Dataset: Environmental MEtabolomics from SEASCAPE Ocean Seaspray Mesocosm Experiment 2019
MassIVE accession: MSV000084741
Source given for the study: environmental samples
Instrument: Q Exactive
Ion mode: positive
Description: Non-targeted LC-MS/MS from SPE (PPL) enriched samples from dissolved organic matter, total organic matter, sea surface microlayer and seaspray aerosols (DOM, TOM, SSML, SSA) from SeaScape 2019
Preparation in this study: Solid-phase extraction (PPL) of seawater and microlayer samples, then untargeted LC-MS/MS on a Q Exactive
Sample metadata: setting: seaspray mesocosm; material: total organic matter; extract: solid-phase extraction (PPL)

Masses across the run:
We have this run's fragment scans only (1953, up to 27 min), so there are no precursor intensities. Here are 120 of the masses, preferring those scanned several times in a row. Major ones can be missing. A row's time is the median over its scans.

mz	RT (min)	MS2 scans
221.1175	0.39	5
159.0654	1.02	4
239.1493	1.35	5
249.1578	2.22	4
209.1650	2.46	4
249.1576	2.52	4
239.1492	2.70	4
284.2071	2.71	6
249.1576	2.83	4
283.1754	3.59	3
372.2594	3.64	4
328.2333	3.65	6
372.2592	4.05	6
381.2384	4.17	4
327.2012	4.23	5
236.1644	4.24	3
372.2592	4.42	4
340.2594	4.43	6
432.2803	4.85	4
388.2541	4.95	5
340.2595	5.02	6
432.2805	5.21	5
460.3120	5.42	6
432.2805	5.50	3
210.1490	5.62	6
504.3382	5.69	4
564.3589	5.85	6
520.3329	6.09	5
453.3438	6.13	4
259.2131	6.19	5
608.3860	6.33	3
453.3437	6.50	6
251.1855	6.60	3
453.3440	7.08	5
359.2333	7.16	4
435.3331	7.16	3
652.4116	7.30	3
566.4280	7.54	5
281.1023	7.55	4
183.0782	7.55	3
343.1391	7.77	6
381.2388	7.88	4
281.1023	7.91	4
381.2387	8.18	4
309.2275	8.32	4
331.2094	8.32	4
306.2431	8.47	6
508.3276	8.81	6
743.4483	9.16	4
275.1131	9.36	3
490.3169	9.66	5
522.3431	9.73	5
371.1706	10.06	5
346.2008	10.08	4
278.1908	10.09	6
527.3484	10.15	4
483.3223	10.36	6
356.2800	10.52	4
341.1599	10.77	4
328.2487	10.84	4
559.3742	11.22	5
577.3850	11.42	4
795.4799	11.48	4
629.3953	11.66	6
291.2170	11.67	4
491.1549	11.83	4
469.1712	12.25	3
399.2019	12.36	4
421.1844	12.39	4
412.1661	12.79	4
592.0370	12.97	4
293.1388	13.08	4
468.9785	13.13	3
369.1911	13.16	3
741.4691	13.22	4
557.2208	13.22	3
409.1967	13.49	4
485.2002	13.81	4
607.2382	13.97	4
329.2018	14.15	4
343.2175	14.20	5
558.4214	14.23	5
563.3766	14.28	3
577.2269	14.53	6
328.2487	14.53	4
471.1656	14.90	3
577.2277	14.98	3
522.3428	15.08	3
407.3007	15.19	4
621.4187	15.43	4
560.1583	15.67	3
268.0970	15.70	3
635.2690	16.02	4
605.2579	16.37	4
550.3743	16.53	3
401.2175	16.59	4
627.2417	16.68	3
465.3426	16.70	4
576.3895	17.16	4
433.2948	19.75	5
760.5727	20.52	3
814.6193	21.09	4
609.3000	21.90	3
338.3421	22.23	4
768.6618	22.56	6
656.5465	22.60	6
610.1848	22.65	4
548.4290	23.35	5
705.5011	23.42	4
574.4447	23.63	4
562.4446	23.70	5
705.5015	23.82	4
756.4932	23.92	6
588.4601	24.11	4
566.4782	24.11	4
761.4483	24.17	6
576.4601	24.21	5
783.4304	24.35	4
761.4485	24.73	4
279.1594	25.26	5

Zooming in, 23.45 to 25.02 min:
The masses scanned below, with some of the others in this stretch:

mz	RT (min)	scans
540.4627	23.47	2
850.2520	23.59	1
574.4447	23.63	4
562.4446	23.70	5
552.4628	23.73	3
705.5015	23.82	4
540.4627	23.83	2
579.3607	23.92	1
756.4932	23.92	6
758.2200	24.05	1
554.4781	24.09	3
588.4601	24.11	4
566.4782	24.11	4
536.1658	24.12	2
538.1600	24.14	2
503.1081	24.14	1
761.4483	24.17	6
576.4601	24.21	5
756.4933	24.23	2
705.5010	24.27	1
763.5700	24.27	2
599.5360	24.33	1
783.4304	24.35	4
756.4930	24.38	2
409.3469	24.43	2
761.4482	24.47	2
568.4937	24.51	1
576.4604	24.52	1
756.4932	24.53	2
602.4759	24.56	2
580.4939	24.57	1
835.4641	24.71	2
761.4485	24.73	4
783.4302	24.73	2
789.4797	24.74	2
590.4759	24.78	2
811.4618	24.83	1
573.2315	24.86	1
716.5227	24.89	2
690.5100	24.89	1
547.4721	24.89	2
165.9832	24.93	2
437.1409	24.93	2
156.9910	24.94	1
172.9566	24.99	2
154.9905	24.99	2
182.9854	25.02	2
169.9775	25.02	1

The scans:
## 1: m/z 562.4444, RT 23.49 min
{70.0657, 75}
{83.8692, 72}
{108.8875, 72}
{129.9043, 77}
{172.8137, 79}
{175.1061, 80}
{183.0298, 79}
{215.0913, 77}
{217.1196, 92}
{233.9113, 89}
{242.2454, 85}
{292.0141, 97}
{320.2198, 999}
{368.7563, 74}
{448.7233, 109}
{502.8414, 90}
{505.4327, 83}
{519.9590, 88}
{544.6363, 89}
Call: C32H61NNaO5+; most likely C32H61NO5 as [M+Na]+. No structure assigned. Estimated probability 0.92. Class: Carboxylic acids and derivatives. This scan alone may not settle the call.
Assigned peaks:
- m/z 70.0657 C4H8N+
- m/z 215.0913 C10H15O5+
- m/z 217.1196 C12H18NaO2+
- m/z 320.2198 C17H31NNaO3+

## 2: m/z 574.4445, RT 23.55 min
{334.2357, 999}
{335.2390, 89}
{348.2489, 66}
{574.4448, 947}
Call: C33H61NNaO5+; most likely C33H61NO5 as [M+Na]+. No structure assigned. Estimated probability 0.99. Class: Carboxylic acids and derivatives.
Ranked candidates for C33H61NO5 [M+Na]+:
- 24% CC(C)CCCCCCCC=CCCC(=O)OC(CCCCCCCCCCC(C)C)CC(=O)NCC(=O)O
- 13% 2-[8-[(Z)-pentadec-9-enoyl]oxyhexadecanoylamino]acetic acid, CCCCCC=CCCCCCCCC(=O)OC(CCCCCCCC)CCCCCCC(=O)NCC(=O)O
- 63% other
Assigned peaks:
- m/z 334.2357 C18H33NNaO3+
- m/z 574.4448 C33H61NNaO5+ (precursor)

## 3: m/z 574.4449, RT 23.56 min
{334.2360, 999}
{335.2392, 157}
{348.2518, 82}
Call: C33H61NNaO5+; most likely C33H61NO5 as [M+Na]+. No structure assigned. Estimated probability 0.99. Class: Carboxylic acids and derivatives.
Ranked candidates for C33H61NO5 [M+Na]+:
- 24% CC(C)CCCCCCCC=CCCC(=O)OC(CCCCCCCCCCC(C)C)CC(=O)NCC(=O)O
- 13% 2-[8-[(Z)-pentadec-9-enoyl]oxyhexadecanoylamino]acetic acid, CCCCCC=CCCCCCCCC(=O)OC(CCCCCCCC)CCCCCCC(=O)NCC(=O)O
- 63% other
Assigned peaks:
- m/z 334.2360 C18H33NNaO3+
- m/z 348.2518 C19H35NNaO3+

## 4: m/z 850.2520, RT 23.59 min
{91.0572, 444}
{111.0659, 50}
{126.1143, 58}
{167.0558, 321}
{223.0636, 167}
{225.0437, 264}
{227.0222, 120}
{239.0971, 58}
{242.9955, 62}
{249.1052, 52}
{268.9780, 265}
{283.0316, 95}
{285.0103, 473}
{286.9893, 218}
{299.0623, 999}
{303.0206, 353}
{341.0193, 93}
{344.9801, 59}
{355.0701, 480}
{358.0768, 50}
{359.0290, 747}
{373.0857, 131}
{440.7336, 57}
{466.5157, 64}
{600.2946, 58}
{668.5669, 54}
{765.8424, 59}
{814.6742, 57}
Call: Likely siloxane background ion. Estimated probability 0.95.

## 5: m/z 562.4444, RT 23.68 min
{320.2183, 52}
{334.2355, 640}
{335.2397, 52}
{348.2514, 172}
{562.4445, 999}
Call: C32H61NNaO5+; most likely C32H61NO5 as [M+Na]+. No structure assigned. Estimated probability 0.99. Class: Carboxylic acids and derivatives.
Ranked candidates for C32H61NO5 [M+Na]+:
- 14% 2-(8-tetradecanoyloxyhexadecanoylamino)acetic acid, CCCCCCCCCCCCCC(=O)OC(CCCCCCCC)CCCCCCC(=O)NCC(=O)O
- 7% CC(C)CCCCCCCCCCC(=O)OC(CCCCCCCCCCC(C)C)CC(=O)NCC(=O)O
- 6% CCCCCCCCCCCCCC(=O)OC(CCCCCCCCCCCCC)CC(=O)NCC(=O)O (in silico)
- 73% other
Assigned peaks:
- m/z 334.2355 C18H33NNaO3+
- m/z 348.2514 C19H35NNaO3+
- m/z 562.4445 C32H61NNaO5+ (precursor)

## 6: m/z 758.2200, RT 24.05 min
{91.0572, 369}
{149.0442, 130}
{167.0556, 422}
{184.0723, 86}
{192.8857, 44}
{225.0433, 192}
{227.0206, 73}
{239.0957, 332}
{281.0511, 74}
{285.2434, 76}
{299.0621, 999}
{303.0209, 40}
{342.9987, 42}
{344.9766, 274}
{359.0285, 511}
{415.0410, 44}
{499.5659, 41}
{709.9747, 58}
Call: Likely siloxane background ion. Estimated probability 0.95.

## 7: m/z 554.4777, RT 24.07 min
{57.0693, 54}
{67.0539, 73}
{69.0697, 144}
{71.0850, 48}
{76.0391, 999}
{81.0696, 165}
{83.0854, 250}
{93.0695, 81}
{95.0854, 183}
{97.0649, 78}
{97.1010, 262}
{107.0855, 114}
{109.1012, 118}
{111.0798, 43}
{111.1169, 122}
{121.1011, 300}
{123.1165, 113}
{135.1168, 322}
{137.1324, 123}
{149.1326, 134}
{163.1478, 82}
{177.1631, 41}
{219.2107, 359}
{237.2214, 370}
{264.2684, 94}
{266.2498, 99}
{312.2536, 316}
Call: C33H64NO5+; most likely C33H63NO5 as [M+H]+. No structure assigned. Estimated probability 0.98. Class: Carboxylic acids and derivatives.
Ranked candidates for C33H63NO5 [M+H]+:
- 15% Topostin B-553, CCCCCCCCCCCCCC(CC(=O)NCC(=O)O)OC(=O)CCCCCCCCCCCC(C)C
- 12% CC(C)CCCCCCCCCCCC(=O)OC(CCCCCCCCCCC(C)C)CC(=O)NCC(=O)O
- 73% other
Assigned peaks:
- m/z 57.0693 C4H9+
- m/z 67.0539 C5H7+
- m/z 69.0697 C5H9+
- m/z 71.0850 C5H11+
- m/z 76.0391 C2H6NO2+
- m/z 81.0696 C6H9+
- m/z 83.0854 C6H11+
- m/z 93.0695 C7H9+
- m/z 95.0854 C7H11+
- m/z 97.0649 C6H9O+
- m/z 97.1010 C7H13+
- m/z 107.0855 C8H11+
- m/z 109.1012 C8H13+
- m/z 111.0798 C7H11O+
- m/z 111.1169 C8H15+
- m/z 121.1011 C9H13+
- m/z 123.1165 C9H15+
- m/z 135.1168 C10H15+
- m/z 137.1324 C10H17+
- m/z 149.1326 C11H17+
- m/z 163.1478 C12H19+
- m/z 177.1631 C13H21+
- m/z 219.2107 C16H27+
- m/z 237.2214 C16H29O+
- m/z 264.2684 C18H34N+
- m/z 312.2536 C18H34NO3+

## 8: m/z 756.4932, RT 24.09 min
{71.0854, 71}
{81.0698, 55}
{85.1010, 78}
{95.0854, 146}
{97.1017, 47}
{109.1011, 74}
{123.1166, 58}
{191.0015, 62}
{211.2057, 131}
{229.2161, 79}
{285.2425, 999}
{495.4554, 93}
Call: Likely the lipid SQDG 28:0 (C37H70O12S, [M+NH4]+). Estimated probability 0.76.
Assigned peaks:
- m/z 71.0854 C5H11+
- m/z 81.0698 C6H9+
- m/z 85.1010 C6H13+
- m/z 95.0854 C7H11+
- m/z 97.1017 C7H13+
- m/z 109.1011 C8H13+
- m/z 123.1166 C9H15+
- m/z 191.0015 C6H7O5S+
- m/z 211.2057 C14H27O+
- m/z 229.2161 C14H29O2+
- m/z 285.2425 C17H33O3+
- m/z 495.4554 C35H59O+

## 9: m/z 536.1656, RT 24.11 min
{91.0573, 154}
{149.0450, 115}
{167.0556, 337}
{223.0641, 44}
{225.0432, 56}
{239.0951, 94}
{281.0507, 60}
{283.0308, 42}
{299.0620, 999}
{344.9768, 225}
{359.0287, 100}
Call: Likely siloxane background ion. Estimated probability 0.95.

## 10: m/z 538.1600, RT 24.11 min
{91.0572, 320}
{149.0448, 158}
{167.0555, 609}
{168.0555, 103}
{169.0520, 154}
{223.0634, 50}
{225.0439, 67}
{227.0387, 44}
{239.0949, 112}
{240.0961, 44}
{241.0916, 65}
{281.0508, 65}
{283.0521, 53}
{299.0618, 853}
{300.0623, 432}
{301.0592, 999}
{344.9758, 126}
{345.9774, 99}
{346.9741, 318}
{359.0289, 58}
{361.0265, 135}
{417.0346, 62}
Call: By mass alone: 168.0555 C10H6N3+, 149.0448 C5H9O5+.

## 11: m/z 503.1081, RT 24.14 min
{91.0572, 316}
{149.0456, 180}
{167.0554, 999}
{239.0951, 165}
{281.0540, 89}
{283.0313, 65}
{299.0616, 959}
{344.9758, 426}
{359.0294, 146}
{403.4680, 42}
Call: Likely siloxane background ion. Estimated probability 0.95.

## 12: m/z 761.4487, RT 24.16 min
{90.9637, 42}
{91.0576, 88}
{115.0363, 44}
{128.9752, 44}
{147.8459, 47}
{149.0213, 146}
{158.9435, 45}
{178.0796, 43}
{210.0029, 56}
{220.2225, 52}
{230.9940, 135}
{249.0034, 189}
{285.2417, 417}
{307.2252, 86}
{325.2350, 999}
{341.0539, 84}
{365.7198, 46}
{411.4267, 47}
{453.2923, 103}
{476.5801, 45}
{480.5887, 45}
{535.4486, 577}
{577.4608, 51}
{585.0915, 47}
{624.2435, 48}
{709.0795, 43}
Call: C37H70NaO12S+; most likely C37H70O12S as [M+Na]+. No structure assigned. Estimated probability 0.87. Class: Glycerolipids. This scan alone may not settle the call.
Assigned peaks:
- m/z 91.0576 C4H11S+
- m/z 115.0363 C3H8NaO3+
- m/z 149.0213 C6H6NaO3+
- m/z 230.9940 C6H8NaO6S+
- m/z 285.2417 C17H33O3+
- m/z 307.2252 C17H32NaO3+
- m/z 325.2350 C17H34NaO4+
- m/z 341.0539 C11H17O10S+
- m/z 577.4608 C34H66NaO3S+

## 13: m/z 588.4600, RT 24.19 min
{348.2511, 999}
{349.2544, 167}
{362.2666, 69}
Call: C34H63NNaO5+; most likely C34H63NO5 as [M+Na]+. No structure assigned. Estimated probability 0.98. Class: Carboxylic acids and derivatives.
Assigned peaks:
- m/z 348.2511 C19H35NNaO3+
- m/z 362.2666 C20H37NNaO3+

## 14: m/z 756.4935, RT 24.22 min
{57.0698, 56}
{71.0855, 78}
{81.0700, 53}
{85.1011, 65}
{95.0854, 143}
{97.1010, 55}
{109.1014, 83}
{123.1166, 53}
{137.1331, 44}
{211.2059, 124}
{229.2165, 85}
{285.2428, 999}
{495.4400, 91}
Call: Comes out with scan 12, and the two masses fit one molecule, C37H70O12S, as [M+Na]+ there and [M+NH4]+ here. Likely the lipid SQDG 28:0 (C37H70O12S, [M+NH4]+). Estimated probability 0.88.
Assigned peaks:
- m/z 57.0698 C4H9+
- m/z 71.0855 C5H11+
- m/z 81.0700 C6H9+
- m/z 85.1011 C6H13+
- m/z 95.0854 C7H11+
- m/z 97.1010 C7H13+
- m/z 109.1014 C8H13+
- m/z 123.1166 C9H15+
- m/z 137.1331 C10H17+
- m/z 211.2059 C14H27O+
- m/z 229.2165 C14H29O2+
- m/z 285.2428 C17H33O3+
- m/z 495.4400 C31H59O4+

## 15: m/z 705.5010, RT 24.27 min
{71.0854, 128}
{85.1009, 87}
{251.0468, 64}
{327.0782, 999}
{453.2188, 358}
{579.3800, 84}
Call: Ion formula probably C45H70O4P+. Estimated probability 0.67.
Ranked candidates for C45H69O4P [M+H]+:
- 9% tris(2-nonylphenyl) phosphate, CCCCCCCCCc1ccccc1OP(=O)(Oc1ccccc1CCCCCCCCC)Oc1ccccc1CCCCCCCCC
- 7% tris[2-(7-methyloctyl)phenyl] phosphate, CC(C)CCCCCCc1ccccc1OP(=O)(Oc1ccccc1CCCCCCC(C)C)Oc1ccccc1CCCCCCC(C)C
- 7% tris(4-nonylphenyl) phosphate, CCCCCCCCCc1ccc(OP(=O)(Oc2ccc(CCCCCCCCC)cc2)Oc2ccc(CCCCCCCCC)cc2)cc1
- 4% CCCCCCC(C)(C)c1ccc(OP(=O)(Oc2ccc(C(C)(C)CCCCCC)cc2)Oc2ccc(C(C)(C)CCCCCC)cc2)cc1 (in silico)
- 73% other
Assigned peaks:
- m/z 71.0854 C5H11+
- m/z 85.1009 C6H13+
- m/z 251.0468 C12H12O4P+
- m/z 327.0782 C18H16O4P+
- m/z 453.2188 C27H34O4P+

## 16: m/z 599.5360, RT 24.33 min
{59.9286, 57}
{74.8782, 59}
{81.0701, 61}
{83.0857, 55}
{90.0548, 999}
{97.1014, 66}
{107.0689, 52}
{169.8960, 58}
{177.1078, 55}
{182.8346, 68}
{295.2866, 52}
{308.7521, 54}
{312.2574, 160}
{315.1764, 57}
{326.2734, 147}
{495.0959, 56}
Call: By mass alone: 97.1014 C7H13+, 90.0548 C3H8NO2+, 83.0857 C6H11+, 81.0701 C6H9+. Tentative formulas, best first: C35H71N2O5+, score 0.16.

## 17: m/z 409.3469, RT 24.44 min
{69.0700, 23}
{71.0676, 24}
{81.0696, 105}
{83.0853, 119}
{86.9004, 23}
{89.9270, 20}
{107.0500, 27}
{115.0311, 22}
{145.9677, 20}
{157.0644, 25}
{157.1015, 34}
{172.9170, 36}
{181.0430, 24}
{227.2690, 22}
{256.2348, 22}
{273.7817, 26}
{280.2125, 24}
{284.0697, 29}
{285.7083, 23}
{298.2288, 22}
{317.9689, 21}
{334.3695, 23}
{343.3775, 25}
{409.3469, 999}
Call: Composition C29H45O+; not identified further. This scan alone may not settle the call.

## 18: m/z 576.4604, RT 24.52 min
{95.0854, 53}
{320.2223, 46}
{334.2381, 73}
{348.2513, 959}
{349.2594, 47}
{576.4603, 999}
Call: C33H63NNaO5+; most likely C33H63NO5 as [M+Na]+. No structure assigned. Estimated probability 0.95. Class: Carboxylic acids and derivatives.
Ranked candidates for C33H63NO5 [M+Na]+:
- 19% CC(C)CCCCCCCCCCCC(CC(=O)NCC(=O)O)OC(=O)CCCCCCCCCCC(C)C
- 9% 2-(9-tetradecanoyloxyheptadecanoylamino)acetic acid, CCCCCCCCCCCCCC(=O)OC(CCCCCCCC)CCCCCCCC(=O)NCC(=O)O
- 4% CCCCCCCCCCCCCC(=O)OC(CCCCCCCCCCCC(C)C)CC(=O)NCC(=O)O
- 68% other
Assigned peaks:
- m/z 95.0854 C7H11+
- m/z 348.2513 C19H35NNaO3+
- m/z 576.4603 C33H63NNaO5+ (precursor)

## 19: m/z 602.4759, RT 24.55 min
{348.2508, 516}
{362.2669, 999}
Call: C35H65NNaO5+; most likely C35H65NO5 as [M+Na]+. No structure assigned. Estimated probability 0.92. Class: Carboxylic acids and derivatives. This scan alone may not settle the call.
Ranked candidates for C35H65NO5 [M+Na]+:
- 11% COC(=O)CNC(=O)CC(CCCCCCCCCCCC(C)C)OC(=O)CCC=CCCCCCCCC(C)C
- 11% 2-[9-[(Z)-pentadec-9-enoyl]oxyoctadecanoylamino]acetic acid, CCCCCC=CCCCCCCCC(=O)OC(CCCCCCCCC)CCCCCCCC(=O)NCC(=O)O
- 6% CC(C)CCCCCCCC=CCCC(=O)OC(CCCCCCCCCCCCC(C)C)CC(=O)NCC(=O)O (in silico)
- 72% other
Assigned peaks:
- m/z 348.2508 C19H35NNaO3+
- m/z 362.2669 C20H37NNaO3+

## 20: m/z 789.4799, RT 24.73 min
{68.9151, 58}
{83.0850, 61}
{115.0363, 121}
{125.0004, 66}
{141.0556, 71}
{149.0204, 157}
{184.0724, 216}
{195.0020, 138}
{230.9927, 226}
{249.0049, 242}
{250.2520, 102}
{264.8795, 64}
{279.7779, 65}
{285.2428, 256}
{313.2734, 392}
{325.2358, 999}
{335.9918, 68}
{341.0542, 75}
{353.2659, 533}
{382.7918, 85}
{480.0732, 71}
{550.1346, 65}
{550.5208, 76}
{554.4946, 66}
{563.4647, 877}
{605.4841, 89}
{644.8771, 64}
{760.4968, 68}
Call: Tentatively the lipid SQDG 30:0 (C39H74O12S, [M+Na]+). Estimated probability 0.51.
Assigned peaks:
- m/z 83.0850 C6H11+
- m/z 115.0363 C3H8NaO3+
- m/z 141.0556 C7H9O3+
- m/z 149.0204 C6H6NaO3+
- m/z 249.0049 C6H10NaO7S+
- m/z 285.2428 C17H33O3+
- m/z 313.2734 C19H37O3+
- m/z 325.2358 C17H34NaO4+
- m/z 341.0542 C11H17O10S+
- m/z 353.2659 C19H38NaO4+
- m/z 563.4647 C33H64NaO5+

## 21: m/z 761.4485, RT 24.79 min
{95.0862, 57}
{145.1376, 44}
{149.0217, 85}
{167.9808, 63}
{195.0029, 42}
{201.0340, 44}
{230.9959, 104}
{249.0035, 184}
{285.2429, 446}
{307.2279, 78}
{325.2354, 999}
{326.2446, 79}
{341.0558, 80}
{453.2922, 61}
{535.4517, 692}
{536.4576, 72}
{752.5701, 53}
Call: C37H70NaO12S+; most likely C37H70O12S as [M+Na]+. No structure assigned. Estimated probability 0.82. Class: Glycerolipids. This scan alone may not settle the call.
Assigned peaks:
- m/z 95.0862 C7H11+
- m/z 149.0217 C6H6NaO3+
- m/z 230.9959 C8H7O6S+
- m/z 285.2429 C17H33O3+
- m/z 307.2279 C19H31O3+
- m/z 325.2354 C17H34NaO4+
- m/z 535.4517 C32H64NaO2S+

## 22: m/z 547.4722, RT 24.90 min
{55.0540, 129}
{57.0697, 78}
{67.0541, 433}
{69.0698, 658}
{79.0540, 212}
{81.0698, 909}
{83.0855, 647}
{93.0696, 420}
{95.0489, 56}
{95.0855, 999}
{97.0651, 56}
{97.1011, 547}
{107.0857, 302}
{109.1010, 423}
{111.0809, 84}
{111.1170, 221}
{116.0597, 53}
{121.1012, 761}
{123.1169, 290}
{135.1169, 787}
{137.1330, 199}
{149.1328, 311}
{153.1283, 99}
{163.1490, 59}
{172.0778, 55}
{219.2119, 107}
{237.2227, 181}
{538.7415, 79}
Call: Ion formula probably C35H63O4+.
Assigned peaks:
- m/z 55.0540 C4H7+
- m/z 57.0697 C4H9+
- m/z 67.0541 C5H7+
- m/z 69.0698 C5H9+
- m/z 79.0540 C6H7+
- m/z 81.0698 C6H9+
- m/z 83.0855 C6H11+
- m/z 93.0696 C7H9+
- m/z 95.0489 C6H7O+
- m/z 95.0855 C7H11+
- m/z 97.0651 C6H9O+
- m/z 97.1011 C7H13+
- m/z 107.0857 C8H11+
- m/z 109.1010 C8H13+
- m/z 111.0809 C7H11O+
- m/z 111.1170 C8H15+
- m/z 121.1012 C9H13+
- m/z 123.1169 C9H15+
- m/z 135.1169 C10H15+
- m/z 137.1330 C10H17+
- m/z 149.1328 C11H17+
- m/z 153.1283 C10H17O+
- m/z 163.1490 C12H19+

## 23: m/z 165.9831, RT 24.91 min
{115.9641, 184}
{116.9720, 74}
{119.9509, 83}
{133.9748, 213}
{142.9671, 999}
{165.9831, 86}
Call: Likely inorganic or metal-containing ion. Estimated probability 0.80.

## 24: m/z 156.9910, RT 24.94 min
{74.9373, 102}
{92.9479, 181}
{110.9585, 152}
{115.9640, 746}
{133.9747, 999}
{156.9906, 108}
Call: Likely inorganic or metal-containing ion. Estimated probability 0.80.

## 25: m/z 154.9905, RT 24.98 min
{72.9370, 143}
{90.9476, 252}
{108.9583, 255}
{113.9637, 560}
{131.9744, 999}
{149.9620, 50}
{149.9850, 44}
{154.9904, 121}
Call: Likely inorganic or metal-containing ion. Estimated probability 0.80.

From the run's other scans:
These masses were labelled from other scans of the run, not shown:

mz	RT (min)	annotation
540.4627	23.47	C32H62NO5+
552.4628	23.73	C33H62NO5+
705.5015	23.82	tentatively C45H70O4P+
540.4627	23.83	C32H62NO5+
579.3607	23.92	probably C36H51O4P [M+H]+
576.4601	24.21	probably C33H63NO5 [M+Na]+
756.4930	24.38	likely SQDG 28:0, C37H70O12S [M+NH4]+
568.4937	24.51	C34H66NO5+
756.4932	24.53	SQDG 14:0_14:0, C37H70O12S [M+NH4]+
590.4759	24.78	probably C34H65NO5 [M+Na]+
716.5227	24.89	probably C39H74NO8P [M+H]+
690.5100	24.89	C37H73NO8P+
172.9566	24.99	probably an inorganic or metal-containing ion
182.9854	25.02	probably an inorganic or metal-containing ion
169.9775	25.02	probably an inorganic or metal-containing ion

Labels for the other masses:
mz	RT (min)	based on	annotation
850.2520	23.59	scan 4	probably a siloxane background ion
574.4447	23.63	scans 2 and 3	probably C33H61NO5 [M+Na]+
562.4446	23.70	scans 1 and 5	probably C32H61NO5 [M+Na]+
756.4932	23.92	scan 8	likely SQDG 28:0, C37H70O12S [M+NH4]+
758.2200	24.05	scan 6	probably a siloxane background ion
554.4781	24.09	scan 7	probably C33H63NO5 [M+H]+
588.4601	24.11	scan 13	probably C34H63NO5 [M+Na]+
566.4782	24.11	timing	probably [M+H]+ of the molecule that gives 588.4601 (C34H63NO5)
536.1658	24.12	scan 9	probably a siloxane background ion
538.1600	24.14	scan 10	not assigned
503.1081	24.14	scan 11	probably a siloxane background ion
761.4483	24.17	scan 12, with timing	probably [M+Na]+ of the molecule that gives 756.4933 (likely SQDG 28:0)
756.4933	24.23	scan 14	likely SQDG 28:0, C37H70O12S [M+NH4]+
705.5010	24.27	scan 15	tentatively C45H70O4P+
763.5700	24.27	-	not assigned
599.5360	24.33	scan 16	not assigned
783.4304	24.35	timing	probably [M+2Na-H]+ of the molecule that gives 756.4930 (likely SQDG 28:0)
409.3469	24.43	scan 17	probably C29H45O+
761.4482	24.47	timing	probably [M+Na]+ of the molecule that gives 756.4932 (SQDG 14:0_14:0)
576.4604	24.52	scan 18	probably C33H63NO5 [M+Na]+
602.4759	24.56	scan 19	probably C35H65NO5 [M+Na]+
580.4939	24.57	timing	probably [M+H]+ of the molecule that gives 602.4759 (C35H65NO5)
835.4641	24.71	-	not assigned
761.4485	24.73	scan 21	probably C37H70O12S [M+Na]+
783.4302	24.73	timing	probably [M+2Na-H]+ of the molecule that gives 761.4485 (C37H70O12S)
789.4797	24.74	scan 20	tentatively SQDG 30:0, C39H74O12S [M+Na]+
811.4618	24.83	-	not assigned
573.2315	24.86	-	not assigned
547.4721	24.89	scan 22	tentatively C35H63O4+
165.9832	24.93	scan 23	probably an inorganic or metal-containing ion
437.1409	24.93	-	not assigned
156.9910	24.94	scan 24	probably an inorganic or metal-containing ion
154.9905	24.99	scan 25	probably an inorganic or metal-containing ion

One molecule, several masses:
- At 24.11 min, 2 masses probably come from one molecule, C34H63NO5: 588.4601 [M+Na]+ and 566.4782 [M+H]+.
- At 24.23 min, 2 masses probably come from one molecule, likely SQDG 28:0 (C37H70O12S): 756.4933 [M+NH4]+ and 761.4483 [M+Na]+.
- At 24.38 min, 2 masses probably come from one molecule, likely SQDG 28:0 (C37H70O12S): 756.4930 [M+NH4]+ and 783.4304 [M+2Na-H]+.
- At 24.53 min, 2 masses probably come from one molecule, SQDG 14:0_14:0 (C37H70O12S): 756.4932 [M+NH4]+ and 761.4482 [M+Na]+.
- At 24.56 min, 2 masses probably come from one molecule, C35H65NO5: 602.4759 [M+Na]+ and 580.4939 [M+H]+.
- At 24.73 min, 2 masses probably come from one molecule, C37H70O12S: 761.4485 [M+Na]+ and 783.4302 [M+2Na-H]+.